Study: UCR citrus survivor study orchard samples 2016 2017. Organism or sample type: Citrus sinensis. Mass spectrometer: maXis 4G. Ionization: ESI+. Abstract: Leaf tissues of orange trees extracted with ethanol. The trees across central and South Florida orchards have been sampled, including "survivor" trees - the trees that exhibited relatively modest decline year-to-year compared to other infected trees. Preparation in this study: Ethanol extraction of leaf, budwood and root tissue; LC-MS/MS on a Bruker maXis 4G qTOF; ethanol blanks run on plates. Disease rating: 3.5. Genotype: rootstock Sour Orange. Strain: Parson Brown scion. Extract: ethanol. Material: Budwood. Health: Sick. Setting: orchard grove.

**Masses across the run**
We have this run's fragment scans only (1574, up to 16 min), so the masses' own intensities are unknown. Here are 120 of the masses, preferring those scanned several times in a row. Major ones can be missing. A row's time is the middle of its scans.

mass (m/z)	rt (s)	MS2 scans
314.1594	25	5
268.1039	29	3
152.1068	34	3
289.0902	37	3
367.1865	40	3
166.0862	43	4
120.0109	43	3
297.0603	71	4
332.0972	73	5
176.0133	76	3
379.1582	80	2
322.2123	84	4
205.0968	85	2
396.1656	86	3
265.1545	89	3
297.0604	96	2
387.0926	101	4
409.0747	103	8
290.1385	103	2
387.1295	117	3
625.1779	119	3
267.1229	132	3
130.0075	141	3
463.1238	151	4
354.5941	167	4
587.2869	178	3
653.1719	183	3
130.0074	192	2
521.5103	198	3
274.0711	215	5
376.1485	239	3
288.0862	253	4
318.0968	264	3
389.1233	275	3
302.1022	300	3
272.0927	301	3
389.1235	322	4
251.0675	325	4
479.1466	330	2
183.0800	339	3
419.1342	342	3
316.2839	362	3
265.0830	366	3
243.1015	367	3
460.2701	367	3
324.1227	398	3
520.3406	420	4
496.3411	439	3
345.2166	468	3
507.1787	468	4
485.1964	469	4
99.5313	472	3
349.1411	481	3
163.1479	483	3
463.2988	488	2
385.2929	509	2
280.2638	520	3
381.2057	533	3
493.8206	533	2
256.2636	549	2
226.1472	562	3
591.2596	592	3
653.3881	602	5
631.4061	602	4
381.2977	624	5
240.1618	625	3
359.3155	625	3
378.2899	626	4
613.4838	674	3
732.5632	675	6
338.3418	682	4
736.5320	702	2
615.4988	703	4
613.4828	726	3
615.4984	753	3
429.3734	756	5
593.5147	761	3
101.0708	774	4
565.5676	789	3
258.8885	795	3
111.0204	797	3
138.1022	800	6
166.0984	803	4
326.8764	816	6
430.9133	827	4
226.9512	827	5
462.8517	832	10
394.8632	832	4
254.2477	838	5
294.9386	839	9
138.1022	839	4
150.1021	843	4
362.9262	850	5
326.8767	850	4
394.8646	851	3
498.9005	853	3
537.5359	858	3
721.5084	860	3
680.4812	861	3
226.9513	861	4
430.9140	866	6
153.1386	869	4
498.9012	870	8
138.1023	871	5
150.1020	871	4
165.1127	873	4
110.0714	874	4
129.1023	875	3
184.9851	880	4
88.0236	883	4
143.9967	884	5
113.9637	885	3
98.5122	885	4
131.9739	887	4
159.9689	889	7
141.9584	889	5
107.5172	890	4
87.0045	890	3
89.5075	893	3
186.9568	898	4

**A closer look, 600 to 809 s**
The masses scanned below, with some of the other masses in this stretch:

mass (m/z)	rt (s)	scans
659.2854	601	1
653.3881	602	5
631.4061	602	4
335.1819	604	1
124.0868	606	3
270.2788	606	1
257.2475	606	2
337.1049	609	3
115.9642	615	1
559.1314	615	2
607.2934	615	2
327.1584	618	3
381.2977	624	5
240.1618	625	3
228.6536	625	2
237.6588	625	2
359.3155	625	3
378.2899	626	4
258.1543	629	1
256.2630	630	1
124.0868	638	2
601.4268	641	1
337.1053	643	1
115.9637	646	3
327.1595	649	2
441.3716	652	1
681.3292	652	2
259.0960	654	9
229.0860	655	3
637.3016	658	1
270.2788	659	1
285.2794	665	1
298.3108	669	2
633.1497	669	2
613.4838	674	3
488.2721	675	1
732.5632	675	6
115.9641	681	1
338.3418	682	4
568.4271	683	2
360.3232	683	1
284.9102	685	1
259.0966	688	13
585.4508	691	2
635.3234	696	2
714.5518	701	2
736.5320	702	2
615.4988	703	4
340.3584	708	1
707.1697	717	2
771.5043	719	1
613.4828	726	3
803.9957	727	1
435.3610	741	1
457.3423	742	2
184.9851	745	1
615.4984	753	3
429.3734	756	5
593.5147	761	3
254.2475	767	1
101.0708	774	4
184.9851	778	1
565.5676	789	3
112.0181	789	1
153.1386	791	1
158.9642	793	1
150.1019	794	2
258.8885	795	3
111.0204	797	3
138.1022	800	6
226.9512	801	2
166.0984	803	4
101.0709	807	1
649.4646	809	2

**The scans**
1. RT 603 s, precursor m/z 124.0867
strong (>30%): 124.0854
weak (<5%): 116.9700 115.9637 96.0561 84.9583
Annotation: Ion C6H10N3+, likely [M+H]+ of C6H9N3; structure open.

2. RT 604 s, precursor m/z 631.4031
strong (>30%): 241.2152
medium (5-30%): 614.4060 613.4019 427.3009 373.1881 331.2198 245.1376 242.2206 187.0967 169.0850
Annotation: Ion C33H59O11+, likely [M+H]+ of C33H58O11; structure open. This ion alone may not settle the call. Confidence 0.84.
Peaks: 373.1881: C18H29O8+; 245.1376: C12H21O5+; 241.2152: C15H29O2+; 187.0967: C9H15O4+; 169.0850: C9H13O3+

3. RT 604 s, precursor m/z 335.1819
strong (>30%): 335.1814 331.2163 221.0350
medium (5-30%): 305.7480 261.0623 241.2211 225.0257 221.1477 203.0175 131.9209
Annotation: Ion formula probably C14H27N2O7+. The call may need more than this one scan. Much of the strong signal is not assigned to this ion.

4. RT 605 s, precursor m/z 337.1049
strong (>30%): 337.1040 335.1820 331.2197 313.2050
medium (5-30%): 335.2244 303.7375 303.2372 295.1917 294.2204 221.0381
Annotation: Ion formula probably C18H18NaO5+. This scan alone may not settle the call. Much of the strong signal is not assigned to this ion.

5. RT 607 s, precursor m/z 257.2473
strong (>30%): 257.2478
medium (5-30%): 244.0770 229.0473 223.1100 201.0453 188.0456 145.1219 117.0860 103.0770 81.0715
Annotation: Ion formula probably C16H33O2+.

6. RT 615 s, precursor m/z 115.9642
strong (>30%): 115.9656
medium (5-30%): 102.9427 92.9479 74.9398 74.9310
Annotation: Likely inorganic or metal-containing ion. This scan alone may not settle the call. Confidence 0.77.

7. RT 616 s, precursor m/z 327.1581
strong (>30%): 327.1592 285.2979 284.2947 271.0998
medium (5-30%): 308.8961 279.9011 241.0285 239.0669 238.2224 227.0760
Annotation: Ion formula probably C20H23O4+. This scan alone may not settle the call. Much of the strong signal is not assigned to this ion.

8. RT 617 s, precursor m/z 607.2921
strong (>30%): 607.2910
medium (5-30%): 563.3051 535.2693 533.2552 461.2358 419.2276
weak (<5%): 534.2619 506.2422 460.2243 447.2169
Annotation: Ion C36H39N4O5+, likely [M+H]+ of C36H38N4O5; structure open. This scan alone may not settle the call. Confidence 0.74.
Peaks: 607.2910: C36H39N4O5+ precursor; 563.3051: C35H39N4O3+ (loss of CO2); 535.2693: C33H35N4O3+ (loss of C3H4O2); 534.2619: C35H36NO4+ (loss of CH3N3O); 533.2552: C33H33N4O3+ (loss of C3H6O2); 506.2422: C32H32N3O3+; 461.2358: C30H29N4O+; 419.2276: C21H31N4O5+

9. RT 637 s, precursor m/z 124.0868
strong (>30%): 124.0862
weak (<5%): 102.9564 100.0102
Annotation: Ion formula probably C6H10N3+. This scan alone may not settle the call.

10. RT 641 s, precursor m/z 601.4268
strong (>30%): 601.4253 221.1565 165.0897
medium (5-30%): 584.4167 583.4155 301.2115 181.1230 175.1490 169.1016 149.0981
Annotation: Ion formula probably C40H57O4+. This scan alone may not settle the call. Much of the strong signal is not assigned to this ion.

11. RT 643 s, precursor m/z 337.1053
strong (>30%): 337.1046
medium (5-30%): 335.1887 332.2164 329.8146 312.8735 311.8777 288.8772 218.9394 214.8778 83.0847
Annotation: Ion formula probably C18H18NaO5+. This scan alone may not settle the call. Much of the strong signal is not assigned to this ion.

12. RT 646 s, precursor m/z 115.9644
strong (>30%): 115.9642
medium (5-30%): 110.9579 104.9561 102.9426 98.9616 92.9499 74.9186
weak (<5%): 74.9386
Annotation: Likely inorganic or metal-containing ion. This scan alone may not settle the call. Confidence 0.76.

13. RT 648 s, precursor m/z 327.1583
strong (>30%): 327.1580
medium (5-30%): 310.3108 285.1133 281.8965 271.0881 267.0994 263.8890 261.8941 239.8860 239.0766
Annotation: Ion formula probably C20H23O4+. This scan alone may not settle the call.

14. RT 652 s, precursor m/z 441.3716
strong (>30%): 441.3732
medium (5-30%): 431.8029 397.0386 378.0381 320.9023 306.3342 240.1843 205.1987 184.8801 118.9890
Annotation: Ion formula probably C30H49O2+. This scan alone may not settle the call.

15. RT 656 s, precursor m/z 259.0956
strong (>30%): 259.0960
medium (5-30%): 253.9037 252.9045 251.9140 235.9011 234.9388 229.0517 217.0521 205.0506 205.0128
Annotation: Ion formula probably C15H15O4+.

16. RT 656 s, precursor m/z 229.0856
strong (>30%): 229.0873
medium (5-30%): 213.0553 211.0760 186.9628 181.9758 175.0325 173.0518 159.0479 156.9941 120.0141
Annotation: Ion formula probably C14H13O3+.

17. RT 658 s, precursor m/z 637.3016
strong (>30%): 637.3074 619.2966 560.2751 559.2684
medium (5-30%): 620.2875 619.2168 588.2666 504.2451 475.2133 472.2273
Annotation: Ion formula probably C37H41N4O6+. This scan alone may not settle the call. Confidence 0.82.
Peaks: 559.2684: C35H35N4O3+ (loss of C2H6O3); 472.2273: C33H30NO2+

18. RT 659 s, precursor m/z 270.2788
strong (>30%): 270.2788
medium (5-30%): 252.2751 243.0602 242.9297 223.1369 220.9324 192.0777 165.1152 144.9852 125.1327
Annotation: Ion formula probably C17H36NO+.

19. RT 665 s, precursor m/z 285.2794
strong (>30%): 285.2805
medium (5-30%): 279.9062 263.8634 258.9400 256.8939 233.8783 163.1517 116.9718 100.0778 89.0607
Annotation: Ion formula probably C18H37O2+.

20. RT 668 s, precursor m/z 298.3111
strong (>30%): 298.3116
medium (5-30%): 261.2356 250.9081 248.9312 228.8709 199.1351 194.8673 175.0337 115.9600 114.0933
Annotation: Ion formula probably C19H40NO+.

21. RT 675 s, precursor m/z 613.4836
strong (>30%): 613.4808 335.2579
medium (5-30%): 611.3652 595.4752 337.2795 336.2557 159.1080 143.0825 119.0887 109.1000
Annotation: The ion is C39H65O5+. This scan alone may not settle the call.

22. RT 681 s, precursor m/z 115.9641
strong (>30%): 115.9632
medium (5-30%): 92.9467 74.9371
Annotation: Likely inorganic or metal-containing ion. This scan alone may not settle the call. Confidence 0.76.

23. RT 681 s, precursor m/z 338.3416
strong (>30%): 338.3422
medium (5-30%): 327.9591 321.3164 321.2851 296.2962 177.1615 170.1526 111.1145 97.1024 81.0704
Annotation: Likely the lipid FA 22:1 amide (C22H43NO, [M+H]+).

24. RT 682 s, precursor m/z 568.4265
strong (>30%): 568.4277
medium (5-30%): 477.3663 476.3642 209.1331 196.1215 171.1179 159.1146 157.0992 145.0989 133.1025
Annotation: No confident formula. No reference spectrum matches.

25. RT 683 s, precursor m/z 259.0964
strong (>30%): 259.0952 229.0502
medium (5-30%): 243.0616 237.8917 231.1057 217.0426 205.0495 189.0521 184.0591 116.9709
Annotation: The ion is C15H15O4+.

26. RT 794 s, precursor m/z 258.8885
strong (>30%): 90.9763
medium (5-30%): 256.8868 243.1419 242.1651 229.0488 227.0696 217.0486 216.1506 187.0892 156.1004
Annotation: Reads as salt cluster ion (CH5O4Cl2Na3K+). This scan alone may not settle the call. Confidence 0.94.

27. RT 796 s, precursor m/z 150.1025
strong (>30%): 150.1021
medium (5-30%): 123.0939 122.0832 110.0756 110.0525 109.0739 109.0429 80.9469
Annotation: Ion formula probably C8H12N3+. This scan alone may not settle the call.

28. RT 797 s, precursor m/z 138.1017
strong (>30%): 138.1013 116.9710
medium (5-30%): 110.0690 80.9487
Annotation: Ion formula probably C7H12N3+. This scan alone may not settle the call.

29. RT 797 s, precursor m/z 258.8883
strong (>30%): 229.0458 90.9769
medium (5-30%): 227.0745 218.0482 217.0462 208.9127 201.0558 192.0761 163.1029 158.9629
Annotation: Reads as salt cluster ion (CH5O4Cl2Na3K+). This scan alone may not settle the call. Confidence 0.94.

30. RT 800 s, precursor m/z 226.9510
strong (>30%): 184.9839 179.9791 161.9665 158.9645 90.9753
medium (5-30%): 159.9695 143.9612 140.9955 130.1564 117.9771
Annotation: Likely salt cluster ion. This scan alone may not settle the call. Confidence 0.78.

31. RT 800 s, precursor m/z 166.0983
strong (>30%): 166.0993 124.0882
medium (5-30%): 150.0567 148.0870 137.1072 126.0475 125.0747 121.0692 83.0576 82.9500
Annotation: Losses from the precursor: H2O to 148.0870, C2H2O to 124.0882. No confident formula. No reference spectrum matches.

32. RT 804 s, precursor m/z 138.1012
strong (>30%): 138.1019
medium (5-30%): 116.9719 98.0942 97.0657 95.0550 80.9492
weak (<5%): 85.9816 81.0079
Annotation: Ion formula probably C7H12N3+. This scan alone may not settle the call.

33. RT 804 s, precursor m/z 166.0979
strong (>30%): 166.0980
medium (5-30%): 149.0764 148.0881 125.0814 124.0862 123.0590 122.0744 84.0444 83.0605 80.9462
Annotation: Ion formula probably C8H12N3O+. This scan alone may not settle the call.

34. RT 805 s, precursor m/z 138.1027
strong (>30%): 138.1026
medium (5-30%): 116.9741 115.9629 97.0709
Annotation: Ion formula probably C7H12N3+.

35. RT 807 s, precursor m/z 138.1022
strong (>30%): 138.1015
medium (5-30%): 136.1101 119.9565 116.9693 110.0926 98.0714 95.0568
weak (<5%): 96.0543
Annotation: Ion formula probably C7H12N3+.

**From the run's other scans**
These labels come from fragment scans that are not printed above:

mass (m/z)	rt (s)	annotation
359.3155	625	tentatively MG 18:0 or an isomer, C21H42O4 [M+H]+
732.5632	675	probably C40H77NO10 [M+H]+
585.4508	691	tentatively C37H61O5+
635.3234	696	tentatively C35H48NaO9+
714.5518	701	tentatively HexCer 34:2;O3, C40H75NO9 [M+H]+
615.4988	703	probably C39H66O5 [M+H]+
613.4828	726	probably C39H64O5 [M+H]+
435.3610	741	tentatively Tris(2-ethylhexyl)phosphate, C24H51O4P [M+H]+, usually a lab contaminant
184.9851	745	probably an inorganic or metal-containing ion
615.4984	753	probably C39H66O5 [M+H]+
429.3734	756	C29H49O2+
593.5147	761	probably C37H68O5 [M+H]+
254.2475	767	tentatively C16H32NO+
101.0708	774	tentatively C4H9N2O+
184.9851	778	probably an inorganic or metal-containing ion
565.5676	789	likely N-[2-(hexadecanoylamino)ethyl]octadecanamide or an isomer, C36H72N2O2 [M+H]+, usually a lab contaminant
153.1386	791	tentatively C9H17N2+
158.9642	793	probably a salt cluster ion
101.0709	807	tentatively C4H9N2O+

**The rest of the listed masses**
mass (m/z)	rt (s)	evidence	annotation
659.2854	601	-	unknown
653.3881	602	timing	probably [M+Na]+ of the molecule that gives 631.4061 (C33H58O11)
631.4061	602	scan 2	probably C33H58O11 [M+H]+
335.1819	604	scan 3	tentatively C14H27N2O7+ (the spectrum may be mixed)
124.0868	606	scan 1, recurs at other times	probably C6H9N3 [M+H]+ (perhaps background, or a peak's tail)
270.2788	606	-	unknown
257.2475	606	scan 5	tentatively C16H33O2+
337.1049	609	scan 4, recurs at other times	tentatively C18H18NaO5+ (the spectrum may be mixed) (perhaps background, or a peak's tail)
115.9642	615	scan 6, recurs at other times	probably an inorganic or metal-containing ion (perhaps background, or a peak's tail)
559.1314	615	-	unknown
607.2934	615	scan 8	probably C36H38N4O5 [M+H]+
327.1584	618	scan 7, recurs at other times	tentatively C20H23O4+ (the spectrum may be mixed) (perhaps background, or a peak's tail)
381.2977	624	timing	probably [M+Na]+ of the molecule that gives 359.3155 (tentatively MG 18:0 or an isomer)
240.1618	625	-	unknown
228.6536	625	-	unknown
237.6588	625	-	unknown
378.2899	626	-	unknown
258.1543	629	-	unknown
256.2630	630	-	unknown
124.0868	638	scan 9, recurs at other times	tentatively C6H10N3+ (perhaps background, or a peak's tail)
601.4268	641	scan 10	tentatively C40H57O4+ (the spectrum may be mixed)
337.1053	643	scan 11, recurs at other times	tentatively C18H18NaO5+ (the spectrum may be mixed) (perhaps background, or a peak's tail)
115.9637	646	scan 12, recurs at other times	probably an inorganic or metal-containing ion (perhaps background, or a peak's tail)
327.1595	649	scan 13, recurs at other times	tentatively C20H23O4+ (perhaps background, or a peak's tail)
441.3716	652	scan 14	tentatively C30H49O2+
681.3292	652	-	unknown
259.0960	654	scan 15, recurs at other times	tentatively C15H15O4+ (perhaps background, or a peak's tail)
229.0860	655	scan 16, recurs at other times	tentatively C14H13O3+ (perhaps background, or a peak's tail)
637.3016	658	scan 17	tentatively C37H41N4O6+
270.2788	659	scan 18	tentatively C17H36NO+
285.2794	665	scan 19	tentatively C18H37O2+
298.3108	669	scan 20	tentatively C19H40NO+
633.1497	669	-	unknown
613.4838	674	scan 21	probably C39H65O5+
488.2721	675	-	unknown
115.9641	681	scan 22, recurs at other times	probably an inorganic or metal-containing ion (perhaps background, or a peak's tail)
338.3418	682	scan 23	likely FA 22:1 amide, C22H43NO [M+H]+, usually a lab contaminant
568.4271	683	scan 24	unknown
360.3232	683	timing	probably [M+Na]+ of the molecule that gives 338.3418 (likely FA 22:1 amide), usually a lab contaminant
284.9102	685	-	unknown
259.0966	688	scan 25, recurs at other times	probably C15H15O4+ (perhaps background, or a peak's tail)
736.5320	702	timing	probably [M+Na]+ of the molecule that gives 714.5518 (tentatively HexCer 34:2;O3)
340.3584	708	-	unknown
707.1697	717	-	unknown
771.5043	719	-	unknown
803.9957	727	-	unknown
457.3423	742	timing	probably [M+Na]+ of the molecule that gives 435.3610 (tentatively Tris(2-ethylhexyl)phosphate), usually a lab contaminant
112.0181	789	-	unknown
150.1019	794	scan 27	tentatively C8H12N3+
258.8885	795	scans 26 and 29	probably a salt cluster ion
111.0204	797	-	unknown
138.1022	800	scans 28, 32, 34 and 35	tentatively C7H12N3+
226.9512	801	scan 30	probably a salt cluster ion
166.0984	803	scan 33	tentatively C8H12N3O+
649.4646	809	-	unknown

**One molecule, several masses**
- At 602 s, 2 masses probably come from one molecule, C33H58O11: 631.4061 [M+H]+ and 653.3881 [M+Na]+.
- At 625 s, 2 masses probably come from one molecule, tentatively MG 18:0 or an isomer (C21H42O4): 359.3155 [M+H]+ and 381.2977 [M+Na]+.
- At 682 s, 2 masses probably come from one molecule, likely FA 22:1 amide (C22H43NO), usually a lab contaminant: 338.3418 [M+H]+ and 360.3232 [M+Na]+.
- At 701 s, 2 masses probably come from one molecule, tentatively HexCer 34:2;O3 (C40H75NO9): 714.5518 [M+H]+ and 736.5320 [M+Na]+.
- At 741 s, 2 masses probably come from one molecule, tentatively Tris(2-ethylhexyl)phosphate (C24H51O4P), usually a lab contaminant: 435.3610 [M+H]+ and 457.3423 [M+Na]+.